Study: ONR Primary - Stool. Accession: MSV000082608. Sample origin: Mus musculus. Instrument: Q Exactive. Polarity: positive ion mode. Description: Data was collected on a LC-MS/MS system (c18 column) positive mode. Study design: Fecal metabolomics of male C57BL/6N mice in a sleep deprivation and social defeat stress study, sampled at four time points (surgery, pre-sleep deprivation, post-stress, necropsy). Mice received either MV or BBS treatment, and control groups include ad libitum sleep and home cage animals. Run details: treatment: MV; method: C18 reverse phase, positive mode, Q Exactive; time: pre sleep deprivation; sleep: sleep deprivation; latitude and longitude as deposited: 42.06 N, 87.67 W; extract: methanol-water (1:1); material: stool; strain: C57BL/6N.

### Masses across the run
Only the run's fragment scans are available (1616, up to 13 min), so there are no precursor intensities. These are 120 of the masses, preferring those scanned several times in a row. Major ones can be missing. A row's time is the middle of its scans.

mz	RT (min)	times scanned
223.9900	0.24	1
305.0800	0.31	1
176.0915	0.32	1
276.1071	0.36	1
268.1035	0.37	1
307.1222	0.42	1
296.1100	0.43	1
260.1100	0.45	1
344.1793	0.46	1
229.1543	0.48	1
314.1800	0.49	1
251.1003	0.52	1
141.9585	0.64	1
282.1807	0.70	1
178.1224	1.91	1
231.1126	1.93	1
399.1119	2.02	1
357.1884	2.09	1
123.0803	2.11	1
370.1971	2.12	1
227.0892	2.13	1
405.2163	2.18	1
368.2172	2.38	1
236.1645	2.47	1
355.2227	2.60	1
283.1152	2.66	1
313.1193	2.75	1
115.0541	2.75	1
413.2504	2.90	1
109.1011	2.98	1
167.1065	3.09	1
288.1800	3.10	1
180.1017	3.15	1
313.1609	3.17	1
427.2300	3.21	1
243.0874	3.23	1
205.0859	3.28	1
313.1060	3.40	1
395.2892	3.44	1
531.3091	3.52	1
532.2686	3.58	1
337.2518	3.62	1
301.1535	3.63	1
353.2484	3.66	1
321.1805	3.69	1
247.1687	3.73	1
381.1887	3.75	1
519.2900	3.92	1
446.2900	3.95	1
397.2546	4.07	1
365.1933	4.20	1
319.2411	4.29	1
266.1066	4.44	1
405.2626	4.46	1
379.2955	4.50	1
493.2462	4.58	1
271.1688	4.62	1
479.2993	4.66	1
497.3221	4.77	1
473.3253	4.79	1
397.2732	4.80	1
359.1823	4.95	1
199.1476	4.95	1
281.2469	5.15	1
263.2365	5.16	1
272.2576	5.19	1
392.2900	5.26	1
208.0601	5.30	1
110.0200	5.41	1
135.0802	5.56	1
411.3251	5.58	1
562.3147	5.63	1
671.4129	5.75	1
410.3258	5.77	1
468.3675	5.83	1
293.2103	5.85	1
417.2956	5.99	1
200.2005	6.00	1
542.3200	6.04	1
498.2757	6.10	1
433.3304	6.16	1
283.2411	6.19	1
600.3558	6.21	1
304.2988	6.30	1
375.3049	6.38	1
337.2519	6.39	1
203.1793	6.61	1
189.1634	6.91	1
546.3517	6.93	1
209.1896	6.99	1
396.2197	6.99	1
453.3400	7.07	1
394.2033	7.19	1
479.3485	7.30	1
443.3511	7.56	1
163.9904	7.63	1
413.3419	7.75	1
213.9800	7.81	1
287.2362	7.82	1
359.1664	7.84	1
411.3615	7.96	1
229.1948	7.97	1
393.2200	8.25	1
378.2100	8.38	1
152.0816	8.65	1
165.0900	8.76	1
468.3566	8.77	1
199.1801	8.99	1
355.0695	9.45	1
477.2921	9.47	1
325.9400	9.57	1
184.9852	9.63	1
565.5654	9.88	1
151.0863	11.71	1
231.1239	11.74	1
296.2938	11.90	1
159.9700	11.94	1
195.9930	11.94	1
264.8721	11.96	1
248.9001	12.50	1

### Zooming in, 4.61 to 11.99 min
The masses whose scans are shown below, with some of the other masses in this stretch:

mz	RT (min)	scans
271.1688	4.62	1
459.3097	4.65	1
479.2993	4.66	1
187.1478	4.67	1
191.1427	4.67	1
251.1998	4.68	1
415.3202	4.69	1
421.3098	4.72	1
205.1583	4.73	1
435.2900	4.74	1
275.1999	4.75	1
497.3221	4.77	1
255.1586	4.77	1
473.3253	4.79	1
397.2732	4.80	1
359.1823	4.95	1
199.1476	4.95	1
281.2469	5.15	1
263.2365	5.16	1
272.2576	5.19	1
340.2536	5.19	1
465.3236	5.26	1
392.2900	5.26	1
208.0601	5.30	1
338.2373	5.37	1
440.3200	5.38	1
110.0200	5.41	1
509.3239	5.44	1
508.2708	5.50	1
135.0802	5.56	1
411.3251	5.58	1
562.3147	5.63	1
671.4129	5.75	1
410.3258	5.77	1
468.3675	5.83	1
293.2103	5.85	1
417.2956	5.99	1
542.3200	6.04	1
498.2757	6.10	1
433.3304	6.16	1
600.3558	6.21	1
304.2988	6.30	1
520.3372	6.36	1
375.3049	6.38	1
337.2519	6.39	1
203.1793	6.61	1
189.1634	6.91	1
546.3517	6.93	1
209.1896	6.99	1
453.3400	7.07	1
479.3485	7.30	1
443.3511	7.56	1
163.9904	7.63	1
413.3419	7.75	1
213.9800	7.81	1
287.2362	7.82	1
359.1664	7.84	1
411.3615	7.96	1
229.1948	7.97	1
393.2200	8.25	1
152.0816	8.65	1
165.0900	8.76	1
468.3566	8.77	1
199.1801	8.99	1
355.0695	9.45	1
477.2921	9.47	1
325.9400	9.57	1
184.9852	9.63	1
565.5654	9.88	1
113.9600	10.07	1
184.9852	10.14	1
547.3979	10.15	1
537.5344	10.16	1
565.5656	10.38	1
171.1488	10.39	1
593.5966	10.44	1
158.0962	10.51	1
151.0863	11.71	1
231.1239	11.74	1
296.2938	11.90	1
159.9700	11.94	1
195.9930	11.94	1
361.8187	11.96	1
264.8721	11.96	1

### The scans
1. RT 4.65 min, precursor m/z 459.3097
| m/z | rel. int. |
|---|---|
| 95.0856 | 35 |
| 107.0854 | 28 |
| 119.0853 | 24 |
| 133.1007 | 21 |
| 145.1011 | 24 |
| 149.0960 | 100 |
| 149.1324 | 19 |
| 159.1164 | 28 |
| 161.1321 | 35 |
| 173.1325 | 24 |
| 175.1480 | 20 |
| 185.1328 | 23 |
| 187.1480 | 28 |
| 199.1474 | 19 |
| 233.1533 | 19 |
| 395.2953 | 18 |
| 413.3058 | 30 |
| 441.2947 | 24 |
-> The ion is C28H43O5+. Estimated probability 1.00.

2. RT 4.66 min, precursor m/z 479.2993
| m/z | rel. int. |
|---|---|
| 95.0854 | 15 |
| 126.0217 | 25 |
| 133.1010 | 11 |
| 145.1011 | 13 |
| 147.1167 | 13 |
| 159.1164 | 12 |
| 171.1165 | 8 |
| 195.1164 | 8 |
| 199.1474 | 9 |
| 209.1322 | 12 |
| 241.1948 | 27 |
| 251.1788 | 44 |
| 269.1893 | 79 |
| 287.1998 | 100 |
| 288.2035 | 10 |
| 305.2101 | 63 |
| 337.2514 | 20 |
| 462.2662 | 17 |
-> Fragments: 305.2101 C19H29O3+, 287.1998 C19H27O2+, 269.1893 C19H25O+. Ion C27H43O7+, likely [M+H]+ of C27H42O7; structure open. Estimated probability 0.98. Class: Steroids and steroid derivatives.

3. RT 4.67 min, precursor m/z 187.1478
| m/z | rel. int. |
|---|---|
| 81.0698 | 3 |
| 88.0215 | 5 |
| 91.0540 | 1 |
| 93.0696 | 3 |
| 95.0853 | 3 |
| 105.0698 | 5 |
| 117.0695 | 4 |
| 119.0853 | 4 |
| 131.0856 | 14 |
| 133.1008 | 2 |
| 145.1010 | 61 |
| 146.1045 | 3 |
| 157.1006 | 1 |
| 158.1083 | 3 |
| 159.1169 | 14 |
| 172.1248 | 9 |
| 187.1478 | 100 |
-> The ion is C14H19+. Estimated probability 1.00.

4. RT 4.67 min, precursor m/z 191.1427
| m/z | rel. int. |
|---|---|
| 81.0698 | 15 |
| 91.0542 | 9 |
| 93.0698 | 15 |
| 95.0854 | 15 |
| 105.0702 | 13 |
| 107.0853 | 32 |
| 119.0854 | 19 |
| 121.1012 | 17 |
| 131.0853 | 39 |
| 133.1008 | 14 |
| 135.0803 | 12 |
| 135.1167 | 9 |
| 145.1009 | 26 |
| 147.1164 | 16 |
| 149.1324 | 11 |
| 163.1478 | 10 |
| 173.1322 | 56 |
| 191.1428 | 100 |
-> Peaks explained: 173.1322 C13H17+, 131.0853 C10H11+, 107.0853 C8H11+. The ion is C13H19O+. Estimated probability 1.00.

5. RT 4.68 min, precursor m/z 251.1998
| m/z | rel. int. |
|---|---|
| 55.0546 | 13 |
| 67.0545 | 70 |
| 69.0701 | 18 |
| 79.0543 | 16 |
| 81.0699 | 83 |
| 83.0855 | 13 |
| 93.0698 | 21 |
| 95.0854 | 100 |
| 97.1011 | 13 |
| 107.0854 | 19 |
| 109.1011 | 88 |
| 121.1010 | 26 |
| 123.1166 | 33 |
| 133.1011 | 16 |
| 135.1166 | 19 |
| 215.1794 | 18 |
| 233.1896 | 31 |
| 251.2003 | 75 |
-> Fragments: 109.1011 C8H13+, 95.0854 C7H11+, 81.0699 C6H9+, 67.0545 C5H7+. The ion is C16H27O2+. Estimated probability 1.00. Class: Fatty Acyls.

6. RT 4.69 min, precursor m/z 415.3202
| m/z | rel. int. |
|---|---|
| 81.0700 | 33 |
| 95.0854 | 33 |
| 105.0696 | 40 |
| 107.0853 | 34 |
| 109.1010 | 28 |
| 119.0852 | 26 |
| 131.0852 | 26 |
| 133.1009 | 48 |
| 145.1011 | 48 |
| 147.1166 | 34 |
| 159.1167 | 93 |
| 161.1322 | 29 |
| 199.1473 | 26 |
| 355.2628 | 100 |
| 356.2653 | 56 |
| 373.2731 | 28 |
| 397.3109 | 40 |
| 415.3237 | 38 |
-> Peaks explained: 397.3109 C27H41O2+, 355.2628 C24H35O2+, 159.1167 C12H15+, 145.1011 C11H13+, 133.1009 C10H13+, 105.0696 C8H9+. The ion is C27H43O3+. Estimated probability 1.00. Class: Steroids and steroid derivatives.
Structure candidates for C27H46O5 [M+H-2H2O]+, most likely first: CC(C)OC(=O)CCC(C)C1CCC2C3C(O)C(O)C4CC(O)CCC4(C)C3CCC12C (0.14) | CC(C)OC(=O)CCC(C)C1CCC2C3C(O)CC4CC(O)CCC4(C)C3CC(O)C12C (0.03) | other (0.83)

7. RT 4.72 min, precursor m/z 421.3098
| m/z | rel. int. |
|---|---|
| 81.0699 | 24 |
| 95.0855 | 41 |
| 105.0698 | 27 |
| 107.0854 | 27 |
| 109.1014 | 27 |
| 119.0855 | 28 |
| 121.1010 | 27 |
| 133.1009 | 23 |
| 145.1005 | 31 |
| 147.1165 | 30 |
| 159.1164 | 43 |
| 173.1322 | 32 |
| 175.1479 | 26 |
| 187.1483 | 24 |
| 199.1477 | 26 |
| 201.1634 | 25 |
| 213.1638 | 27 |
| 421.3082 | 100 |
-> Fragment formulas: 173.1322 C13H17+, 159.1164 C12H15+, 147.1165 C11H15+, 145.1005 C11H13+, 119.0855 C9H11+, 95.0855 C7H11+. The ion is C29H41O2+. Estimated probability 1.00.

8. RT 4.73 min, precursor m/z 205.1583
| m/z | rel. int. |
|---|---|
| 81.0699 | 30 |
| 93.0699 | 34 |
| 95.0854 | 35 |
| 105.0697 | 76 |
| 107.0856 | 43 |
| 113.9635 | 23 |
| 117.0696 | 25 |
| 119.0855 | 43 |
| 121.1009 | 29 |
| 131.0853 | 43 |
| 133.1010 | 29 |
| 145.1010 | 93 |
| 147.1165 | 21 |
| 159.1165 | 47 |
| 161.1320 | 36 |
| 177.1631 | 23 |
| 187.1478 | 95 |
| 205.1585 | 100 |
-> Peaks explained: 187.1478 C14H19+, 145.1010 C11H13+. The ion is C14H21O+. Estimated probability 1.00.

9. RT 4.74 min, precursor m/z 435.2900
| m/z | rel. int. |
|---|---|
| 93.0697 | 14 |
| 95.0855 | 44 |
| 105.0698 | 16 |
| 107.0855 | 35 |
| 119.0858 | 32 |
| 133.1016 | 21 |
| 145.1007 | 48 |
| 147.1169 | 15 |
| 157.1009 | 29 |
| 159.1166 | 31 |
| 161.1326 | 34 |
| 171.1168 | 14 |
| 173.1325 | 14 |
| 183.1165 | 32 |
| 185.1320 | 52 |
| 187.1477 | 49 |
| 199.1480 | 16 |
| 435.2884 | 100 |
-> Assigned ions: 187.1477 C14H19+, 185.1320 C14H17+, 161.1326 C12H17+, 145.1007 C11H13+, 107.0855 C8H11+, 95.0855 C7H11+. The ion is C29H39O3+. Estimated probability 0.99.

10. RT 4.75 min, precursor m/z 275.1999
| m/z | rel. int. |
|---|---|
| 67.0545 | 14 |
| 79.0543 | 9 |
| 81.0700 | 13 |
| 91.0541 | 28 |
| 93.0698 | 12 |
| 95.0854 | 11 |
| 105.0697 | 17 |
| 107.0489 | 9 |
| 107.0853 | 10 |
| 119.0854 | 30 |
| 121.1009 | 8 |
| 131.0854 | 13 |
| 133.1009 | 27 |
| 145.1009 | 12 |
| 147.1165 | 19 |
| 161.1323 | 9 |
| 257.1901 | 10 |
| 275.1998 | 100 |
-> Fragment formulas: 147.1165 C11H15+, 133.1009 C10H13+, 119.0854 C9H11+, 91.0541 C7H7+. The ion is C18H27O2+. Estimated probability 1.00. Class: Fatty Acyls.

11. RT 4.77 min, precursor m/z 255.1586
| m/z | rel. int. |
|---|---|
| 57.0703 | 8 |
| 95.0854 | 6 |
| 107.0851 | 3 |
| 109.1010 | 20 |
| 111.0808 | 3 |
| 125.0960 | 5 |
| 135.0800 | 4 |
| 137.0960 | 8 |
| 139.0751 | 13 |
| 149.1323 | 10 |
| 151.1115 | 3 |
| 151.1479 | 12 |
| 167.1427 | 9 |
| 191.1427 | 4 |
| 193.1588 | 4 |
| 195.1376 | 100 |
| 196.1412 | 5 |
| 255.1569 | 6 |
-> The ion is C14H23O4+. Estimated probability 0.99.

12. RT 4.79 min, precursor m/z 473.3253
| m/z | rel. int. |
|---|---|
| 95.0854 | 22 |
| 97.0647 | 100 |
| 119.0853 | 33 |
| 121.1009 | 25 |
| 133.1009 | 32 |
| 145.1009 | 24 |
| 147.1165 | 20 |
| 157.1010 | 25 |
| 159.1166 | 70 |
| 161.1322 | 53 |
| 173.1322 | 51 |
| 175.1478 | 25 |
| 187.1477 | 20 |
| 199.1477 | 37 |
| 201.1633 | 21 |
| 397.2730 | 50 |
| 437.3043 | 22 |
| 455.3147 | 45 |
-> Assigned ions: 455.3147 C29H43O4+, 199.1477 C15H19+, 173.1322 C13H17+, 161.1322 C12H17+, 159.1166 C12H15+, 97.0647 C6H9O+. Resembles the [M+H-H2O]+ spectrum of Asiatic Acid (CC1CCC2(C(=O)O)CCC3(C)C(=CCC4C5(C)CC(O)C(O)C(C)(CO)C5CCC43C)C2C1C, m/z 471.3469); the precursor differs by +O -CH2. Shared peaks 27, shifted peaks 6. That gives C29H45O5+. The scaffold is a hypothesis.

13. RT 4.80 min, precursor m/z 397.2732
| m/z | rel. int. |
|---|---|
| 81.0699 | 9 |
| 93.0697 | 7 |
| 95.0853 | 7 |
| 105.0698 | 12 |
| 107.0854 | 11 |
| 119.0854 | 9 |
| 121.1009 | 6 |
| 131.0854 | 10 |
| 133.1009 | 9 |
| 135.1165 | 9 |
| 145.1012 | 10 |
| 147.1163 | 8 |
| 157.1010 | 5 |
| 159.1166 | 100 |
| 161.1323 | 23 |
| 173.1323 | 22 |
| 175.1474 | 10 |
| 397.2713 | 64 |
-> Fragments: 173.1323 C13H17+, 161.1323 C12H17+, 159.1166 C12H15+. Tentative composition C26H37O3+. Estimated probability 0.58.

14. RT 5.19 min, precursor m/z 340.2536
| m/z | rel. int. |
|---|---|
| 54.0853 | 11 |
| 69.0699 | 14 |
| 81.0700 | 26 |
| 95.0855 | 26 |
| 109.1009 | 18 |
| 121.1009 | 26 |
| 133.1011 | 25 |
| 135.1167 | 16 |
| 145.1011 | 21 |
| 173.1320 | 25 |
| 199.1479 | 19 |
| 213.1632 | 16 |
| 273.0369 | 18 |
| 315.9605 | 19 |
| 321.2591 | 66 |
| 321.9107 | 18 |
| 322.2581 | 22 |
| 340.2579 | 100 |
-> Tentative composition C18H36NaO4+. The selected precursor is its M+1 isotope peak. Estimated probability 0.85.

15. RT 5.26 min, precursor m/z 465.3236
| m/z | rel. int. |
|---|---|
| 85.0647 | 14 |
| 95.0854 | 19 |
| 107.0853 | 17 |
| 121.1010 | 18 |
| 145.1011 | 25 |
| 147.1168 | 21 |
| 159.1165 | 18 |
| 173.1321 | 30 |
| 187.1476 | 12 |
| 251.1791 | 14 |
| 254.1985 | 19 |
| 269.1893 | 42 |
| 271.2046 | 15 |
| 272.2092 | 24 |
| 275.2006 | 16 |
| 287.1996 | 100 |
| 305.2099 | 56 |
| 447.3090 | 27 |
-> Low-mass fragments fit 173.1321 C13H17+, 147.1168 C11H15+, 145.1011 C11H13+, 121.1010 C9H13+, 95.0854 C7H11+.

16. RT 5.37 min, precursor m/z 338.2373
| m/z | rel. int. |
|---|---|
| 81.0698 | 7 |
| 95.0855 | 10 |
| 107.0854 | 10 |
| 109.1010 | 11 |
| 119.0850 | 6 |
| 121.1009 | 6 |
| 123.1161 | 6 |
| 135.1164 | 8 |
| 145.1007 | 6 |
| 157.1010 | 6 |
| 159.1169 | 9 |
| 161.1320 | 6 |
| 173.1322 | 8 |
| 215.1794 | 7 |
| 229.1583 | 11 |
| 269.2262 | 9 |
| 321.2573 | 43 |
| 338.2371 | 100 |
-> Low-mass fragments fit 159.1169 C12H15+, 135.1164 C10H15+, 109.1010 C8H13+, 107.0854 C8H11+, 95.0855 C7H11+.

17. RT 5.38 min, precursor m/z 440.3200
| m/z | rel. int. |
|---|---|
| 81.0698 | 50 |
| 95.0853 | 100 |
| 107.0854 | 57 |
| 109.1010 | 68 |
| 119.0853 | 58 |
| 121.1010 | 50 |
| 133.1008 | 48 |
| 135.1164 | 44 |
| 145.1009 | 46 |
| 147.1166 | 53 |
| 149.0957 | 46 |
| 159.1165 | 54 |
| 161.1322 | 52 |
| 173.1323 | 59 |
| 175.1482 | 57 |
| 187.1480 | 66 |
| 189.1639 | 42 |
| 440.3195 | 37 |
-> Assigned ions: 109.1010 C8H13+, 95.0853 C7H11+. C25H46NO3S+ fits the precursor's mass; [M+H]+ of C25H45NO3S. Structure not assigned.

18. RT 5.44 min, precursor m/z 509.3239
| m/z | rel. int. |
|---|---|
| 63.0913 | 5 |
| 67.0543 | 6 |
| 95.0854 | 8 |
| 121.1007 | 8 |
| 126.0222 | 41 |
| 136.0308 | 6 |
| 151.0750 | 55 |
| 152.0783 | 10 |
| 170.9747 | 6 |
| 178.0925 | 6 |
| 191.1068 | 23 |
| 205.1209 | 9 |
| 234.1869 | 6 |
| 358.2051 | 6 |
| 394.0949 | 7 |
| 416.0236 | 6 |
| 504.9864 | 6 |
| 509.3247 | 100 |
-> Low-mass fragments fit 121.1007 C9H13+, 95.0854 C7H11+, 67.0543 C5H7+.

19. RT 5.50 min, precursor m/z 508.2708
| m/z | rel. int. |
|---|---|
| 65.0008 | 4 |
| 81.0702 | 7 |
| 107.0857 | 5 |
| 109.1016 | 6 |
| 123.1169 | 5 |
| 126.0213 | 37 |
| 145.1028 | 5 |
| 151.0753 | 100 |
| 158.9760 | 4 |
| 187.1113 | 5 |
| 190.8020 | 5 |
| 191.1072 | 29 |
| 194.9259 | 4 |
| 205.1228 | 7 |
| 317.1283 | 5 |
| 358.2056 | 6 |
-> Ion C27H42NO6S+, likely [M+H]+ of C27H41NO6S; structure open. Estimated probability 0.82. Class: Prenol lipids. This scan alone may not settle the call.
Structure candidates for C27H41NO6S [M+H]+, most likely first: CC(=CCCC1(C)CCc2cc(O)c(C)c(C)c2O1)CCC=C(C)CCC(=O)NCCS(=O)(=O)O (in silico) (0.17) | other (0.83)

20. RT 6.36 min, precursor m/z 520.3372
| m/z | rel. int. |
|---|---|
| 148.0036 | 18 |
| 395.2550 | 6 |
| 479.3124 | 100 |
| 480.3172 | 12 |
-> Tentative formulas, best first: C28H46N3O6+, score 0.13.

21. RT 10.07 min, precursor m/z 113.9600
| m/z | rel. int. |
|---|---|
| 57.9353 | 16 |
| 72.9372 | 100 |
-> Reads as inorganic or metal-containing ion. This scan alone may not settle the call. Estimated probability 0.78.

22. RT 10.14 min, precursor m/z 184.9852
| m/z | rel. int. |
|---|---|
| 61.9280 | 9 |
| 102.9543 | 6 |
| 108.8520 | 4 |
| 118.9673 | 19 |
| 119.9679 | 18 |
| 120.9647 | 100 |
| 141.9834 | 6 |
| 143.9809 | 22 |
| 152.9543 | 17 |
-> Reads as inorganic or metal-containing ion. Estimated probability 0.80.

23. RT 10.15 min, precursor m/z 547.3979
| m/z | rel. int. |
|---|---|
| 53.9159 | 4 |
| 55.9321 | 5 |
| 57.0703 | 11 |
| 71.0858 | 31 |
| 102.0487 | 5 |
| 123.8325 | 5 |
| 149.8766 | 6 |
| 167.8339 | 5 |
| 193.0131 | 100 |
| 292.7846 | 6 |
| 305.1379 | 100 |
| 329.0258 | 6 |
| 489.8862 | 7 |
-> Assigned ions: 305.1379 C17H21O5+, 193.0131 C9H5O5+, 71.0858 C5H11+. Ion C33H55O6+, likely [M+H]+ of C33H54O6; structure open. Estimated probability 0.98. Class: Benzene and substituted derivatives.

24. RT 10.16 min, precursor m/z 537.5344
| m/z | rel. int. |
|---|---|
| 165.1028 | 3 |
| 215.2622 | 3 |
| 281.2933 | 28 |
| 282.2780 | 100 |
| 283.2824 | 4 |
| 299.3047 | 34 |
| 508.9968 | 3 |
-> Peaks explained: 299.3047 C18H39N2O+, 282.2780 C18H36NO+. [M+H]+ of C34H68N2O2; probably N-[2-(hexadecanoylamino)ethyl]hexadecanamide, CCCCCCCCCCCCCCCC(=O)NCCNC(=O)CCCCCCCCCCCCCCC or a near isomer. Estimated probability 0.72. Class: Fatty Acyls.

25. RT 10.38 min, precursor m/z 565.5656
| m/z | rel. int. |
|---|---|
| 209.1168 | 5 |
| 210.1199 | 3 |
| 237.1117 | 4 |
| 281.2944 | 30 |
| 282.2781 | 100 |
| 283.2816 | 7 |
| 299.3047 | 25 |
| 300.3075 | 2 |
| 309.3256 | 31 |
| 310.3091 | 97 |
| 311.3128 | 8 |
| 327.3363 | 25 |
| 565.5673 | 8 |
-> [M+H]+ of C36H72N2O2; probably N-[2-(hexadecanoylamino)ethyl]octadecanamide, CCCCCCCCCCCCCCCCCC(=O)NCCNC(=O)CCCCCCCCCCCCCCC or a near isomer. Estimated probability 0.73. Class: Fatty Acyls.

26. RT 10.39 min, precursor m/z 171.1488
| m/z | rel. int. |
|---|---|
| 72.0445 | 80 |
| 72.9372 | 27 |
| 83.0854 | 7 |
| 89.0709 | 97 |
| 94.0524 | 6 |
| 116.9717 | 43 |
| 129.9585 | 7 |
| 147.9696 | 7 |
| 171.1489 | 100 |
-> Assigned ions: 89.0709 C3H9N2O+, 83.0854 C6H11+, 72.0445 C3H6NO+. [M+H]+ of C9H18N2O; best candidate, uncertain: 3-Cyclohexyl-1,1-dimethylurea, CN(C)C(=O)NC1CCCCC1. Estimated probability 0.58.
Structure candidates for C9H18N2O [M+H]+, most likely first: 3-Cyclohexyl-1,1-dimethylurea, CN(C)C(=O)NC1CCCCC1 (0.58) | other (0.42)

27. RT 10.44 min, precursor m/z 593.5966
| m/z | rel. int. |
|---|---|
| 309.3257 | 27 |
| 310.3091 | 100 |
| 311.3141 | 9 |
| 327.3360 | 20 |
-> Peaks explained: 310.3091 C20H40NO+, 309.3257 C20H41N2+. [M+H]+ of C38H76N2O2; probably CCCCCCCCCCCCCCCCCC(=O)NCCNC(=O)CCCCCCCCCCCCCCCCC or a near isomer. Estimated probability 0.75. Class: Fatty Acyls.

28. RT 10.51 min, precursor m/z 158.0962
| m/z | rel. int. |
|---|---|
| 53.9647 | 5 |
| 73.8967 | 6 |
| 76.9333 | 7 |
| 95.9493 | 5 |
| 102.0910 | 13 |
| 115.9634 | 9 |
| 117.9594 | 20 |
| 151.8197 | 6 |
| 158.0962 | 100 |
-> Reads as inorganic or metal-containing ion. This scan alone may not settle the call. Estimated probability 0.78.

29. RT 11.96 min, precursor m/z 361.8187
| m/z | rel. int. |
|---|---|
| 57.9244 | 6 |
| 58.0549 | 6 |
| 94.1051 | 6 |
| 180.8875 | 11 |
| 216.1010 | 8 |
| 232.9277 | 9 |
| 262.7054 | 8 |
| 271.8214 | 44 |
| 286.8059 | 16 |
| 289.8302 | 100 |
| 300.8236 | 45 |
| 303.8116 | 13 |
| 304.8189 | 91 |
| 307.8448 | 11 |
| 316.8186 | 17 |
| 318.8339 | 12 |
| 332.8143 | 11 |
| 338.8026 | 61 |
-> Reads as inorganic or metal-containing ion. Estimated probability 0.80.

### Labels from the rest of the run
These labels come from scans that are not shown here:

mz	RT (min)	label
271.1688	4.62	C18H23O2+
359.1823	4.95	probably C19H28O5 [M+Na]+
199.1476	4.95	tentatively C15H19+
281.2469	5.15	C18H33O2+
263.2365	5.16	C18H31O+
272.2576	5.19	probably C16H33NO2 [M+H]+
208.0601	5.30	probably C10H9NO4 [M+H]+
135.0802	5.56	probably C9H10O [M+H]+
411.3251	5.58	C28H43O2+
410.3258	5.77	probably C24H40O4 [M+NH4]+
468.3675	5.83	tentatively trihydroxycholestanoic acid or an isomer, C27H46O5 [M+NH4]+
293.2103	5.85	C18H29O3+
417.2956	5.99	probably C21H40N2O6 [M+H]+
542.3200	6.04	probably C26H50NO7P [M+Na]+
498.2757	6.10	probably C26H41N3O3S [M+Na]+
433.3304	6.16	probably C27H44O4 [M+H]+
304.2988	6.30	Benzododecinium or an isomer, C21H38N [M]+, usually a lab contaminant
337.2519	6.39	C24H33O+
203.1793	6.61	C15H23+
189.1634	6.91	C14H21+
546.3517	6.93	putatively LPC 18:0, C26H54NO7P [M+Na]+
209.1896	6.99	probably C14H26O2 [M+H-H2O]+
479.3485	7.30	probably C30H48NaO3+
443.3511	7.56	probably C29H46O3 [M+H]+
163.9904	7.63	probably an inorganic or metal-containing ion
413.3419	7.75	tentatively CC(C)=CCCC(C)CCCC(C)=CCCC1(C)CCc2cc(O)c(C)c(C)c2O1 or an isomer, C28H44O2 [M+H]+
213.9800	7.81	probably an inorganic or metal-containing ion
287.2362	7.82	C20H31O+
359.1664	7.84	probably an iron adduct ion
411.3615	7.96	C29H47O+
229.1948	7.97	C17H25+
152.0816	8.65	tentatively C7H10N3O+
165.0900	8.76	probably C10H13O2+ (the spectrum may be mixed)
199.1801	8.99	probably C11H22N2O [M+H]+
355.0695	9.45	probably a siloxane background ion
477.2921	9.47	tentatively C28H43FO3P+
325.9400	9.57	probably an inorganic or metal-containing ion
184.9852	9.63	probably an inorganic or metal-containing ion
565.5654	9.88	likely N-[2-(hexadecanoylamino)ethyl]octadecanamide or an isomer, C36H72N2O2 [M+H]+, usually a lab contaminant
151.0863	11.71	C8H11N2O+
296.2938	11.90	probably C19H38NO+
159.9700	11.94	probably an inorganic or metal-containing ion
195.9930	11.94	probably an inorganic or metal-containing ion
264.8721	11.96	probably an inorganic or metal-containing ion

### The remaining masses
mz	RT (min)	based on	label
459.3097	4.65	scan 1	C28H43O5+
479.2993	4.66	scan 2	probably C27H42O7 [M+H]+
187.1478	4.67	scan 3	C14H19+
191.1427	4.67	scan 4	C13H19O+
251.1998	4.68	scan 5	C16H27O2+
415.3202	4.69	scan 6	C27H43O3+
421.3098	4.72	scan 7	C29H41O2+
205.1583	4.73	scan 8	C14H21O+
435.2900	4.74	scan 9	C29H39O3+
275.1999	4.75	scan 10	C18H27O2+
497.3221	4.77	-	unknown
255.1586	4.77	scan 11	C14H23O4+
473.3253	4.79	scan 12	C29H45O5+
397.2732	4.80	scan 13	tentatively C26H37O3+
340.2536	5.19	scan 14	perhaps an isotope peak of C18H36NaO4+
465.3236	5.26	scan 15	unknown
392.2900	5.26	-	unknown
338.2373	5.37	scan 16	unknown
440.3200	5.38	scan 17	probably C25H45NO3S [M+H]+
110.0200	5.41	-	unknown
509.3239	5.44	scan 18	unknown
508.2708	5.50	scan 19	probably C27H41NO6S [M+H]+
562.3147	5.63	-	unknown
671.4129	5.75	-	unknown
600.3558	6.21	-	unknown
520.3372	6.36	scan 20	unknown
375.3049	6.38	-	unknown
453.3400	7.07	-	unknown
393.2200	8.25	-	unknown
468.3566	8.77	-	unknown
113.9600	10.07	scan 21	probably an inorganic or metal-containing ion
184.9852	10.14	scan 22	probably an inorganic or metal-containing ion
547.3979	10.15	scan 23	probably C33H54O6 [M+H]+
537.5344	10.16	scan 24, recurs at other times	likely N-[2-(hexadecanoylamino)ethyl]hexadecanamide or an isomer, C34H68N2O2 [M+H]+, usually a lab contaminant (perhaps background, or a peak's tail)
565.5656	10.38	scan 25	likely N-[2-(hexadecanoylamino)ethyl]octadecanamide or an isomer, C36H72N2O2 [M+H]+, usually a lab contaminant
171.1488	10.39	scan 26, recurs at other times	tentatively 3-Cyclohexyl-1,1-dimethylurea, C9H18N2O [M+H]+ (perhaps background, or a peak's tail)
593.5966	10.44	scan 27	likely CCCCCCCCCCCCCCCCCC(=O)NCCNC(=O)CCCCCCCCCCCCCCCCC or an isomer, C38H76N2O2 [M+H]+, usually a lab contaminant
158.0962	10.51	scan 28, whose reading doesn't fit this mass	unknown
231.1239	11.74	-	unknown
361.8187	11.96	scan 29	probably an inorganic or metal-containing ion